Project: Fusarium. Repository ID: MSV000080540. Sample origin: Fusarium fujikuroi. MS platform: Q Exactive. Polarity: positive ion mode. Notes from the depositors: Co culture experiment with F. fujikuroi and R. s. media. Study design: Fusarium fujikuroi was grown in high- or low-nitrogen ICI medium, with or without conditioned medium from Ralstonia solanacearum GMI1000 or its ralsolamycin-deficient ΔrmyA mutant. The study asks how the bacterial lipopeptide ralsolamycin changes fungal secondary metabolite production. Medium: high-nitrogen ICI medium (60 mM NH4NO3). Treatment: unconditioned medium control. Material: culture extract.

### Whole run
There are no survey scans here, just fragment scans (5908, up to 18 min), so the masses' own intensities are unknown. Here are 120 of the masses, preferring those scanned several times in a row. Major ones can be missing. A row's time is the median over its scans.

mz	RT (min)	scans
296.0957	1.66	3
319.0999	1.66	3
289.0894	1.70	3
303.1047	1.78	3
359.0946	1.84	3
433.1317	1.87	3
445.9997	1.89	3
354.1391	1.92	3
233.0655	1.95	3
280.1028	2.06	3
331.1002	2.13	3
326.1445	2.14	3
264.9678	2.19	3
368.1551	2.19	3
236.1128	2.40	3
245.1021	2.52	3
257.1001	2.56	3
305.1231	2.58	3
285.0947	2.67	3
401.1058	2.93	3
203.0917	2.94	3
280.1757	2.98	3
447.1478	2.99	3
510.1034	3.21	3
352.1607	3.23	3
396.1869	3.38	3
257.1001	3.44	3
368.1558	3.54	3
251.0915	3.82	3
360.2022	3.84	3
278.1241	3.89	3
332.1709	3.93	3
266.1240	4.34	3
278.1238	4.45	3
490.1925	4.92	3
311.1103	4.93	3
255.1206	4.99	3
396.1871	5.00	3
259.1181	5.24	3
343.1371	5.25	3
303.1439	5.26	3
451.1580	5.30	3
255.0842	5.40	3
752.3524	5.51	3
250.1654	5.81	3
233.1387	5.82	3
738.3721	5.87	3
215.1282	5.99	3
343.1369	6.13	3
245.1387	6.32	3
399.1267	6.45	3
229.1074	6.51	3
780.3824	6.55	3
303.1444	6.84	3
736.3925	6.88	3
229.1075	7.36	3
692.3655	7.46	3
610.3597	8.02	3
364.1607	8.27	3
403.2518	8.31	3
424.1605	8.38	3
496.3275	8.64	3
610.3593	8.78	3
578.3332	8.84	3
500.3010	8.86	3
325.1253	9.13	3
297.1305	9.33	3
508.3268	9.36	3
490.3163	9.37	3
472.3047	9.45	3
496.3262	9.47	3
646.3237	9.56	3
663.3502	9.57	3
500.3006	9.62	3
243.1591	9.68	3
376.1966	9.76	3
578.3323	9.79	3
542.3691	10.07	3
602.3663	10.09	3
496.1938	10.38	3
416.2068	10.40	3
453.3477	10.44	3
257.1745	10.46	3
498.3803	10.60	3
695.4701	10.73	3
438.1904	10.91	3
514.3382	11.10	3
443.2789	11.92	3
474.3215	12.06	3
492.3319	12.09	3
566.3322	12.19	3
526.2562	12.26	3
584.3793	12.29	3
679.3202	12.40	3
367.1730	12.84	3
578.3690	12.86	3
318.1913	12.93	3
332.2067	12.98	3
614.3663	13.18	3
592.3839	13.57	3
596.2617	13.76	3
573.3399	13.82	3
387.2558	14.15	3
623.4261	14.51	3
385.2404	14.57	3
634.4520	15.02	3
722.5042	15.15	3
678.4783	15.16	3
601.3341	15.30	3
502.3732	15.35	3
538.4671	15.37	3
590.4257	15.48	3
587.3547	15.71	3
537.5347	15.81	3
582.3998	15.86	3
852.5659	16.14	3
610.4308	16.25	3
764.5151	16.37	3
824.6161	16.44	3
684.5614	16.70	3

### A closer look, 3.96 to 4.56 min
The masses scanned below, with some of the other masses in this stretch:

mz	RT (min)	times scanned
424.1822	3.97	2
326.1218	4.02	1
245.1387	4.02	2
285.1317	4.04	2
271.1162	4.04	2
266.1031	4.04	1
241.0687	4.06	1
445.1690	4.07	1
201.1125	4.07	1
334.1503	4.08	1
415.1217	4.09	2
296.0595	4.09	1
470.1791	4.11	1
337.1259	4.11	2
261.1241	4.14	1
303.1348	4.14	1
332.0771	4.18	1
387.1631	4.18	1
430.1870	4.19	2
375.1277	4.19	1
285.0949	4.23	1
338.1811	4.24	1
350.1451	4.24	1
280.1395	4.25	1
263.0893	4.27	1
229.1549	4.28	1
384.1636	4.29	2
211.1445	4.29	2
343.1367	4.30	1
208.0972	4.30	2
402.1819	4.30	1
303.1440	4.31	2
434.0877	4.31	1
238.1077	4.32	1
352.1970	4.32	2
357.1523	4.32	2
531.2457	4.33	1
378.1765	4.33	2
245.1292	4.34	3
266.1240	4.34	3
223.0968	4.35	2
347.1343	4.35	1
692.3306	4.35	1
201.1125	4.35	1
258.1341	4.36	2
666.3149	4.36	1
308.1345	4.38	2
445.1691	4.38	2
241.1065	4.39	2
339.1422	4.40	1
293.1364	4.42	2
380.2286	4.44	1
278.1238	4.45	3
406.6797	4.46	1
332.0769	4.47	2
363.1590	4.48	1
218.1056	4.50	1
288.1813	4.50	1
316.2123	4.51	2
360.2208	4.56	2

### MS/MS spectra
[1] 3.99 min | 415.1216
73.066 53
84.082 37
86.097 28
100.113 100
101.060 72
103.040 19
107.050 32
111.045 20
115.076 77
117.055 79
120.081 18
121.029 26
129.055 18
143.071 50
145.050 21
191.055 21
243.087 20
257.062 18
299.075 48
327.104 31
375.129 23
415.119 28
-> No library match. No confident formula. Small ions: 129.055 C6H9O3+, 120.081 C8H10N+, 117.055 C5H9O3+, 115.076 C6H11O2+, 111.045 C6H7O2+, 107.050 C7H7O+, 103.040 C4H7O3+, 101.060 C5H9O2+, 100.113 C6H14N+, 86.097 C5H12N+, 84.082 C5H10N+, 73.066 C4H9O+. Often a marker: 120.081 (phenylalanine immonium), 86.097 (leucine or isoleucine immonium), 84.082 (lysine or pipecolate immonium); isomers are possible.

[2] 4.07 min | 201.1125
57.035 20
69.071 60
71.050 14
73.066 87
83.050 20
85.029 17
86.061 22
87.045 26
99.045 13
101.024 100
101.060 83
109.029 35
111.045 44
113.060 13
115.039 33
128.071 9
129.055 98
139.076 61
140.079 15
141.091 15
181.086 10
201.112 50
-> Composition C10H17O4+; not identified further.
Assigned peaks: 201.112 = precursor | 141.091 = C8H13O2+ (C2H4O2 lost) | 139.076 = C8H11O2+ (C2H6O2 lost) | 129.055 = C6H9O3+ (C4H8O lost) | 115.039 = C5H7O3+ (C5H10O lost) | 113.060 = C6H9O2+ (C4H8O2 lost) | 111.045 = C6H7O2+ (C4H10O2 lost) | 109.029 = C6H5O2+ | 101.060 = C5H9O2+ (C5H8O2 lost) | 101.024 = C4H5O3+ (C6H12O lost) | 99.045 = C5H7O2+ (C5H10O2 lost) | 87.045 = C4H7O2+ (C6H10O2 lost) | 85.029 = C4H5O2+ (C6H12O2 lost) | 83.050 = C5H7O+ (C5H10O3 lost) | 73.066 = C4H9O+ (C6H8O3 lost) | 71.050 = C4H7O+ (C6H10O3 lost) | 69.071 = C5H9+ (C5H8O4 lost) | 57.035 = C3H5O+ (C7H12O3 lost)

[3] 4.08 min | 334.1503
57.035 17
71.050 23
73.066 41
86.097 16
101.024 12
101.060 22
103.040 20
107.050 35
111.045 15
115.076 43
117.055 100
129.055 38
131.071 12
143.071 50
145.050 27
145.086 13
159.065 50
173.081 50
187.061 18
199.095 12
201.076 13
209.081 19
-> Ion formula probably C14H24NO8+.
Assigned peaks: 209.081 = C11H13O4+ | 201.076 = C9H13O5+ (C5H11NO3 lost) | 187.061 = C8H11O5+ (C6H13NO3 lost) | 173.081 = C8H13O4+ (C6H11NO4 lost) | 159.065 = C7H11O4+ (C7H13NO4 lost) | 145.086 = C7H13O3+ (C7H11NO5 lost) | 145.050 = C6H9O4+ (C8H15NO4 lost) | 131.071 = C6H11O3+ | 129.055 = C6H9O3+ | 117.055 = C5H9O3+ | 115.076 = C6H11O2+ | 111.045 = C6H7O2+ | 107.050 = C7H7O+ | 103.040 = C4H7O3+ | 101.060 = C5H9O2+ | 101.024 = C4H5O3+ | 86.097 = C5H12N+ | 73.066 = C4H9O+ | 71.050 = C4H7O+ | 57.035 = C3H5O+

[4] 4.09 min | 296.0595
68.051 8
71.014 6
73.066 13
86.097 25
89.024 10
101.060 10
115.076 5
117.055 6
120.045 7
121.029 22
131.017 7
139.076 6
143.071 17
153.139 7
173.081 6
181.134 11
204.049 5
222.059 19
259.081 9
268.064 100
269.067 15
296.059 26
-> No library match. Ranked ion formulas (unconfirmed): C13H14NO5S+ 0.58. Top candidate: [M+H]+ of C13H13NO5S. If C13H14NO5S+: fragments: 268.064 C12H14NO4S+, 222.059 C11H12NO2S+, 204.049 C11H10NOS+, 139.076 C8H11O2+, 131.017 C5H7O2S+, 121.029 C7H5O2+, 120.045 C7H6NO+, 117.055 C5H9O3+, 101.060 C5H9O2+, 89.024 C3H5O3+, 73.066 C4H9O+, 71.014 C3H3O2+, 68.051 C4H6N+.

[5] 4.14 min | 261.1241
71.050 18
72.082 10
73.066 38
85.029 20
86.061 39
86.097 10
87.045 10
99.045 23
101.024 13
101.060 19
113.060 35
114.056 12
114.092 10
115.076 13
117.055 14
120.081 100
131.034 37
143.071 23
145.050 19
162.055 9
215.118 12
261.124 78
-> Ion C14H17N2O3+, likely [M+H]+ of C14H16N2O3; structure open. Likely class: Carboxylic acids and derivatives.
Assigned peaks: 215.118 = C13H15N2O+ (CH2O2 lost) | 162.055 = C9H8NO2+ (C5H9NO lost) | 120.081 = C8H10N+ (C6H7NO3 lost) | 117.055 = C5H9O3+ (C9H8N2 lost) | 115.076 = C6H11O2+ (C8H6N2O lost) | 114.092 = C6H12NO+ (C8H5NO2 lost) | 114.056 = C5H8NO2+ (C9H9NO lost) | 113.060 = C6H9O2+ (C8H8N2O lost) | 101.060 = C5H9O2+ (C9H8N2O lost) | 101.024 = C4H5O3+ (C10H12N2 lost) | 99.045 = C5H7O2+ (C9H10N2O lost) | 87.045 = C4H7O2+ (C10H10N2O lost) | 86.097 = C5H12N+ (C9H5NO3 lost) | 86.061 = C4H8NO+ (C10H9NO2 lost) | 85.029 = C4H5O2+ (C10H12N2O lost) | 73.066 = C4H9O+ (C10H8N2O2 lost) | 72.082 = C4H10N+ (C10H7NO3 lost) | 71.050 = C4H7O+ (C10H10N2O2 lost)
Structure candidates for C14H16N2O3 [M+H]+, most likely first: 13% cyclo(Phe-4-Hyp), O=C1C(Cc2ccccc2)N=C(O)C2CC(O)CN12 | 13% cyclo(-L-Phe-D-6-Hyp), O=C1C(Cc2ccccc2)N=C(O)C2(O)CCCN12 | 74% not listed

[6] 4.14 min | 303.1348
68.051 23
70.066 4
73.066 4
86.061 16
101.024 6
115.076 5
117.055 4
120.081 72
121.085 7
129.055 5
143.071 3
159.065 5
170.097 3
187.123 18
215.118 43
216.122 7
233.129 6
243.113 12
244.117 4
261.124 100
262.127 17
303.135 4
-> Ion C16H19N2O4+, likely [M+H]+ of C16H18N2O4; structure open. Likely class: Carboxylic acids and derivatives.
Assigned peaks: 261.124 = C14H17N2O3+ (C2H2O lost) | 243.113 = C14H15N2O2+ (C2H4O2 lost) | 233.129 = C13H17N2O2+ (C3H2O2 lost) | 215.118 = C13H15N2O+ (C3H4O3 lost) | 187.123 = C12H15N2+ (C4H4O4 lost) | 159.065 = C7H11O4+ (C9H8N2 lost) | 129.055 = C6H9O3+ (C10H10N2O lost) | 120.081 = C8H10N+ (C8H9NO4 lost) | 117.055 = C5H9O3+ (C11H10N2O lost) | 115.076 = C6H11O2+ (C10H8N2O2 lost) | 101.024 = C4H5O3+ | 86.061 = C4H8NO+ | 73.066 = C4H9O+ | 68.051 = C4H6N+

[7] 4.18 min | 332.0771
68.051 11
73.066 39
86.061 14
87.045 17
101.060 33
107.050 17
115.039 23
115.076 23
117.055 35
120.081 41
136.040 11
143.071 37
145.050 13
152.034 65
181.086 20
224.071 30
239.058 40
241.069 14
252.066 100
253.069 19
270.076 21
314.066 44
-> C16H14NO7+ fits the precursor's mass; [M+H]+ of C16H13NO7. Structure not assigned.
Assigned peaks: 314.066 = C16H12NO6+ (H2O lost) | 270.076 = C15H12NO4+ (CH2O3 lost) | 252.066 = C15H10NO3+ (CH4O4 lost) | 239.058 = C14H9NO3+• | 224.071 = C14H10NO2+ (C2H4O5 lost) | 152.034 = C7H6NO3+ (C9H8O4 lost) | 145.050 = C6H9O4+ (C10H5NO3 lost) | 136.040 = C7H6NO2+ (C9H8O5 lost) | 120.081 = C8H10N+ | 115.039 = C5H7O3+ | 107.050 = C7H7O+ | 87.045 = C4H7O2+ | 86.061 = C4H8NO+ | 68.051 = C4H6N+

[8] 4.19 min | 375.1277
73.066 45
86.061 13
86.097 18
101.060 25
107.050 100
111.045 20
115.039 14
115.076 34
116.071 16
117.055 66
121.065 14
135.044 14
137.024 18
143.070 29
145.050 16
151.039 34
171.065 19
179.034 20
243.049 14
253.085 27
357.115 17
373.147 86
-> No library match. No confident formula. Small ions: 121.065 C8H9O+, 117.055 C5H9O3+, 116.071 C5H10NO2+, 115.076 C6H11O2+, 115.039 C5H7O3+, 111.045 C6H7O2+, 107.050 C7H7O+, 101.060 C5H9O2+, 86.097 C5H12N+, 86.061 C4H8NO+, 73.066 C4H9O+. Often a marker: 86.097 (leucine or isoleucine immonium); isomers are possible.

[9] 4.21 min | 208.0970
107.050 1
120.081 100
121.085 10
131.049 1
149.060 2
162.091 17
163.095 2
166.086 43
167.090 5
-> N-acetylphenylalanine, C11H13NO3, [M+H]+, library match (level 2). SMILES CC(=O)NC(Cc1ccccc1)C(=O)O No standard was run, so an isomer is possible. Belongs to Organic acids and derivatives / Carboxylic acids and derivatives.
Assigned peaks: 166.086 = C9H12NO2+ (C2H2O lost) | 162.091 = C10H12NO+ (CH2O2 lost) | 149.060 = C9H9O2+ (piece *C(Cc1ccccc1)C(=O)O) | 131.049 = C9H7O+ (C2H7NO2 lost) | 120.081 = C8H10N+ phenylalanine immonium

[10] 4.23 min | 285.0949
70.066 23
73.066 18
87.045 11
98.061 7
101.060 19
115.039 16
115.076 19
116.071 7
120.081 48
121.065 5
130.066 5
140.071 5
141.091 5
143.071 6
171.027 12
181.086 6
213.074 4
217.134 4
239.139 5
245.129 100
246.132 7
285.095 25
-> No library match. No confident formula. Small ions: 120.081 C8H10N+, 116.071 C5H10NO2+, 115.039 C5H7O3+, 101.060 C5H9O2+, 98.061 C5H8NO+, 87.045 C4H7O2+, 73.066 C4H9O+, 70.066 C4H8N+. Often a marker: 120.081 (phenylalanine immonium), 70.066 (proline immonium); isomers are possible.

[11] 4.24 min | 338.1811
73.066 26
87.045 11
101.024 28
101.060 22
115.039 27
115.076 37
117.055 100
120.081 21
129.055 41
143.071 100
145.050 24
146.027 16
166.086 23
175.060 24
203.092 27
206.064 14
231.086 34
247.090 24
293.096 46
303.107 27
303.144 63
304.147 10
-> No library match. Ranked ion formulas (unconfirmed): C14H28NO8+ 0.54. If C14H28NO8+: fragments: 303.144 C14H23O7+, 203.092 C9H15O5+, 175.060 C7H11O5+, 166.086 C9H12NO2+, 145.050 C6H9O4+, 129.055 C6H9O3+, 117.055 C5H9O3+, 115.076 C6H11O2+, 115.039 C5H7O3+, 101.060 C5H9O2+, 101.024 C4H5O3+, 87.045 C4H7O2+, 73.066 C4H9O+.

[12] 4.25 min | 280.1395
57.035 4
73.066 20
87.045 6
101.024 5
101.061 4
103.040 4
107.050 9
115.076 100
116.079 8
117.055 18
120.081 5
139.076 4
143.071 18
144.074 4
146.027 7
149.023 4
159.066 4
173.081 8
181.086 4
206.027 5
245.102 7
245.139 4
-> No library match. Ranked ion formulas (unconfirmed): C11H22NO7+ 0.65; C12H26NO2S2+ 0.13. If C11H22NO7+: fragment formulas: 245.102 C11H17O6+, 173.081 C8H13O4+, 117.055 C5H9O3+, 115.076 C6H11O2+, 107.050 C7H7O+, 103.040 C4H7O3+, 101.061 C5H9O2+, 101.024 C4H5O3+, 87.045 C4H7O2+, 73.066 C4H9O+.

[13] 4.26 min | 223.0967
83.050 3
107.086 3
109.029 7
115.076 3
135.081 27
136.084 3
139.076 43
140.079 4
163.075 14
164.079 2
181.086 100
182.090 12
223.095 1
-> Ion C12H15O4+, likely [M+H]+ of C12H14O4; structure open.
Assigned peaks: 223.095 = precursor | 181.086 = C10H13O3+ (C2H2O lost) | 163.075 = C10H11O2+ (C2H4O2 lost) | 139.076 = C8H11O2+ (C4H4O2 lost) | 135.081 = C9H11O+ (C3H4O3 lost) | 109.029 = C6H5O2+ (C6H10O2 lost)

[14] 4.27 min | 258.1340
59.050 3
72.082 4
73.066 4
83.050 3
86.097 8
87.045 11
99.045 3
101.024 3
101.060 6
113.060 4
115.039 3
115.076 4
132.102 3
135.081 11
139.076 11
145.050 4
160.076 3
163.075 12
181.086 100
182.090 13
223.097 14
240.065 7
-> Ion C12H20NO5+, likely [M+NH4]+ of C12H16O5; structure open.
Assigned peaks: 223.097 = C12H15O4+ (H2O + NH3 lost) | 181.086 = C10H13O3+ (C2H7NO2 lost) | 163.075 = C10H11O2+ | 145.050 = C6H9O4+ (C6H11NO lost) | 139.076 = C8H11O2+ (C4H9NO3 lost) | 135.081 = C9H11O+ (C3H9NO4 lost) | 115.076 = C6H11O2+ (C6H9NO3 lost) | 101.060 = C5H9O2+ (C7H11NO3 lost) | 87.045 = C4H7O2+ (C8H13NO3 lost) | 73.066 = C4H9O+ (C8H11NO4 lost)

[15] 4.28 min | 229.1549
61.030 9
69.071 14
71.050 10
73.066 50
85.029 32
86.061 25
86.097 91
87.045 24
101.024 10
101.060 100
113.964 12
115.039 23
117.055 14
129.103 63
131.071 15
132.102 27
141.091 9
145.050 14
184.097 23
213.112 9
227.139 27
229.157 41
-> Composition C11H21N2O3+; not identified further. This ion alone may not settle the call.
Assigned peaks: 229.157 = precursor | 184.097 = C9H14NO3+ (C2H7N lost) | 141.091 = C8H13O2+ (C3H8N2O lost) | 132.102 = C6H14NO2+ (C5H7NO lost) | 131.071 = C6H11O3+ (C5H10N2 lost) | 129.103 = C6H13N2O+ (C5H8O2 lost) | 117.055 = C5H9O3+ (C6H12N2 lost) | 115.039 = C5H7O3+ (C6H14N2 lost) | 101.060 = C5H9O2+ (C6H12N2O lost) | 101.024 = C4H5O3+ (C7H16N2 lost) | 87.045 = C4H7O2+ (C7H14N2O lost) | 86.097 = C5H12N+ (C6H9NO3 lost) | 86.061 = C4H8NO+ (C7H13NO2 lost) | 85.029 = C4H5O2+ (C7H16N2O lost) | 73.066 = C4H9O+ (C7H12N2O2 lost) | 71.050 = C4H7O+ (C7H14N2O2 lost) | 69.071 = C5H9+ (C6H12N2O3 lost) | 61.030 = C2H5O2+ (C9H16N2O lost)

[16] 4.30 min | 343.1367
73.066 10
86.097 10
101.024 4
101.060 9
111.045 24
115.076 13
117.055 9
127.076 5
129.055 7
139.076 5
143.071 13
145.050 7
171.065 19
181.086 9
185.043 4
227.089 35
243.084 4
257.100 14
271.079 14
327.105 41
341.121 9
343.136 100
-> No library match. No confident formula. Small ions: 117.055 C5H9O3+, 111.045 C6H7O2+, 101.060 C5H9O2+, 101.024 C4H5O3+, 86.097 C5H12N+, 73.066 C4H9O+. Often a marker: 86.097 (leucine or isoleucine immonium); isomers are possible.

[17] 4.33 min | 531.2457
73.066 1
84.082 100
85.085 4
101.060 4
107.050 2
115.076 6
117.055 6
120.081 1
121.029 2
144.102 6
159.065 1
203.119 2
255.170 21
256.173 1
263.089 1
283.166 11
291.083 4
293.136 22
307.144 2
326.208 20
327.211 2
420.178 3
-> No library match. No confident formula. Small ions: 117.055 C5H9O3+, 115.076 C6H11O2+, 84.082 C5H10N+. Often a marker: 84.082 (lysine or pipecolate immonium); isomers are possible.

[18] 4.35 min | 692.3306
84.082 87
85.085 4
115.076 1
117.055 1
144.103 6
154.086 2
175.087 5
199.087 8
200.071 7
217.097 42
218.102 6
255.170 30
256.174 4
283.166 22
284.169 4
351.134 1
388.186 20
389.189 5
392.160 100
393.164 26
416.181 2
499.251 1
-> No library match. No confident formula. Small ions: 144.103 C7H14NO2+, 84.082 C5H10N+. Often a marker: 84.082 (lysine or pipecolate immonium); isomers are possible.

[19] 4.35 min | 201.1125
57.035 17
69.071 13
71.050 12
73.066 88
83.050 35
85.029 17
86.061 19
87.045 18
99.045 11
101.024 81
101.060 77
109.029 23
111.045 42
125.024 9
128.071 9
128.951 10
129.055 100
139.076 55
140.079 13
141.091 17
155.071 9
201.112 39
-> Composition C10H17O4+; not identified further.
Assigned peaks: 201.112 = precursor | 155.071 = C8H11O3+ (C2H6O lost) | 141.091 = C8H13O2+ (C2H4O2 lost) | 139.076 = C8H11O2+ (C2H6O2 lost) | 129.055 = C6H9O3+ (C4H8O lost) | 111.045 = C6H7O2+ (C4H10O2 lost) | 109.029 = C6H5O2+ | 101.060 = C5H9O2+ (C5H8O2 lost) | 101.024 = C4H5O3+ (C6H12O lost) | 99.045 = C5H7O2+ (C5H10O2 lost) | 87.045 = C4H7O2+ (C6H10O2 lost) | 85.029 = C4H5O2+ (C6H12O2 lost) | 83.050 = C5H7O+ (C5H10O3 lost) | 73.066 = C4H9O+ (C6H8O3 lost) | 71.050 = C4H7O+ (C6H10O3 lost) | 69.071 = C5H9+ (C5H8O4 lost) | 57.035 = C3H5O+ (C7H12O3 lost)

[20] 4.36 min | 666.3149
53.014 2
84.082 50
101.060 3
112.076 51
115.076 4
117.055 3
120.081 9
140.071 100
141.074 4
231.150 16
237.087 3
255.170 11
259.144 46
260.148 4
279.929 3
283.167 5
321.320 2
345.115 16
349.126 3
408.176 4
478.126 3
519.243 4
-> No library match. No confident formula. Small ions: 120.081 C8H10N+, 84.082 C5H10N+. Often a marker: 84.082 (lysine or pipecolate immonium); isomers are possible.

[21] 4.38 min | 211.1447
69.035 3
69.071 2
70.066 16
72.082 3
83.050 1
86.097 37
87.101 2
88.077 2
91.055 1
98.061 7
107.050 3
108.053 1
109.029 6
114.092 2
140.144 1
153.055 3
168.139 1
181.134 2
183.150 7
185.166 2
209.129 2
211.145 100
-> Ion C11H19N2O2+, likely [M+H]+ of C11H18N2O2; structure open. Likely class: Carboxylic acids and derivatives.
Assigned peaks: 211.145 = precursor | 183.150 = C10H19N2O+ (CO lost) | 181.134 = C10H17N2O+ (CH2O lost) | 114.092 = C6H12NO+ (C5H7NO lost) | 109.029 = C6H5O2+ (C5H14N2 lost) | 107.050 = C7H7O+ (C4H12N2O lost) | 98.061 = C5H8NO+ (C6H11NO lost) | 88.077 = C4H10NO+ (C7H9NO lost) | 86.097 = C5H12N+ (C6H7NO2 lost) | 72.082 = C4H10N+ (C7H9NO2 lost) | 70.066 = C4H8N+ (C7H11NO2 lost) | 69.071 = C5H9+ (C6H10N2O2 lost) | 69.035 = C4H5O+ (C7H14N2O lost)
Structure candidates for C11H18N2O2 [M+H]+, most likely first: 17% Cyclo(proline-leucine), CC(C)CC1NC(=O)C2CCCN2C1=O | 83% not listed

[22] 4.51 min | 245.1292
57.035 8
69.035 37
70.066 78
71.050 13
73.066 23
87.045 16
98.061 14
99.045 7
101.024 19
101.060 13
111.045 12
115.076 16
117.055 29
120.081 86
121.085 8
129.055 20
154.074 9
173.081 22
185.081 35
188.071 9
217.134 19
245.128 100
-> Ion formula probably C14H17N2O2+.
Assigned peaks: 245.128 = precursor | 217.134 = C13H17N2O+ (CO lost) | 188.071 = C11H10NO2+ (C3H7N lost) | 120.081 = C8H10N+ (C6H7NO2 lost) | 115.076 = C6H11O2+ (C8H6N2 lost) | 111.045 = C6H7O2+ (C8H10N2 lost) | 101.060 = C5H9O2+ (C9H8N2 lost) | 99.045 = C5H7O2+ (C9H10N2 lost) | 98.061 = C5H8NO+ (C9H9NO lost) | 87.045 = C4H7O2+ (C10H10N2 lost) | 73.066 = C4H9O+ (C10H8N2O lost) | 71.050 = C4H7O+ (C10H10N2O lost) | 70.066 = C4H8N+ (C10H9NO2 lost) | 69.035 = C4H5O+ (C10H12N2O lost) | 57.035 = C3H5O+ (C11H12N2O lost)
Structure candidates, most likely first: 24% cyclo(L-Phe-D-Pro), O=C1NC(Cc2ccccc2)C(=O)N2CCCC12 as [M+H]+ | 5% Prolylyphenylalanine, O=C(O)C(Cc1ccccc1)NC(=O)C1CCCN1 as [M+H-H2O]+ | 71% not listed

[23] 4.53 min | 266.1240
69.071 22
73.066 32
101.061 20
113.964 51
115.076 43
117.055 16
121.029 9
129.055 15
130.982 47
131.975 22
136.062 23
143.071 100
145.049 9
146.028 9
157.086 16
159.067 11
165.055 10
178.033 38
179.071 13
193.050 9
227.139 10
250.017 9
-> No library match. No confident formula. Small ions: 129.055 C6H9O3+, 117.055 C5H9O3+, 115.076 C6H11O2+, 101.061 C5H9O2+, 73.066 C4H9O+, 69.071 C5H9+.

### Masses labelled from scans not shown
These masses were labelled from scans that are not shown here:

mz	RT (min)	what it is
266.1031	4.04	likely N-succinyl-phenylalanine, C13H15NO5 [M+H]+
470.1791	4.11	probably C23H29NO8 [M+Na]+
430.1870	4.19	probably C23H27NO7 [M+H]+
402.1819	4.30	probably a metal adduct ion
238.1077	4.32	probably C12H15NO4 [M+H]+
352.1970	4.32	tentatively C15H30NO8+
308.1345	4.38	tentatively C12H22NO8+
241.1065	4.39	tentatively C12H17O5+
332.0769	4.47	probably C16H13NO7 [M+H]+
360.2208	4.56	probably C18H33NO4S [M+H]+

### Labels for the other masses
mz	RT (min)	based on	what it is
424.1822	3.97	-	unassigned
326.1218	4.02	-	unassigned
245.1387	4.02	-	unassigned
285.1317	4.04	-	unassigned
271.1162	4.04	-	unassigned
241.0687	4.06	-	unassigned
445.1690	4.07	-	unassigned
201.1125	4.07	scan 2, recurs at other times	C10H17O4+ (perhaps background, or a peak's tail)
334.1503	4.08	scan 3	tentatively C14H24NO8+
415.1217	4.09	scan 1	unassigned
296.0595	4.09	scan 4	unassigned
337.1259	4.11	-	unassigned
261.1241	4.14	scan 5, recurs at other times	probably C14H16N2O3 [M+H]+ (perhaps background, or a peak's tail)
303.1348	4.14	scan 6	probably C16H18N2O4 [M+H]+
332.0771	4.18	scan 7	probably C16H13NO7 [M+H]+
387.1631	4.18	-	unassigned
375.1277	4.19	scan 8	unassigned
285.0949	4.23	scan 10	unassigned
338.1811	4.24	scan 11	unassigned
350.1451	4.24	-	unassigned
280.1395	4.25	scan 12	unassigned
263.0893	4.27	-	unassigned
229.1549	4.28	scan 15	probably C11H21N2O3+
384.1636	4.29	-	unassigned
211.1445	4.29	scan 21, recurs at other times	probably C11H18N2O2 [M+H]+ (perhaps background, or a peak's tail)
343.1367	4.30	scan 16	unassigned
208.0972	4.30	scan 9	putatively N-acetylphenylalanine, C11H13NO3 [M+H]+
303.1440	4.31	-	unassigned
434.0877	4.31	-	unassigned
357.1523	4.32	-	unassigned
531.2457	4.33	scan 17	unassigned
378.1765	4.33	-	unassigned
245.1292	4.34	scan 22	tentatively C14H17N2O2+
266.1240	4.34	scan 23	unassigned
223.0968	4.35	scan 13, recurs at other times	probably C12H14O4 [M+H]+ (perhaps background, or a peak's tail)
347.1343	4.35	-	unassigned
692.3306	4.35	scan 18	unassigned
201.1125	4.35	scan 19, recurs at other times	C10H17O4+ (perhaps background, or a peak's tail)
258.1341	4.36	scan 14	probably C12H16O5 [M+NH4]+
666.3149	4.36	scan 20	unassigned
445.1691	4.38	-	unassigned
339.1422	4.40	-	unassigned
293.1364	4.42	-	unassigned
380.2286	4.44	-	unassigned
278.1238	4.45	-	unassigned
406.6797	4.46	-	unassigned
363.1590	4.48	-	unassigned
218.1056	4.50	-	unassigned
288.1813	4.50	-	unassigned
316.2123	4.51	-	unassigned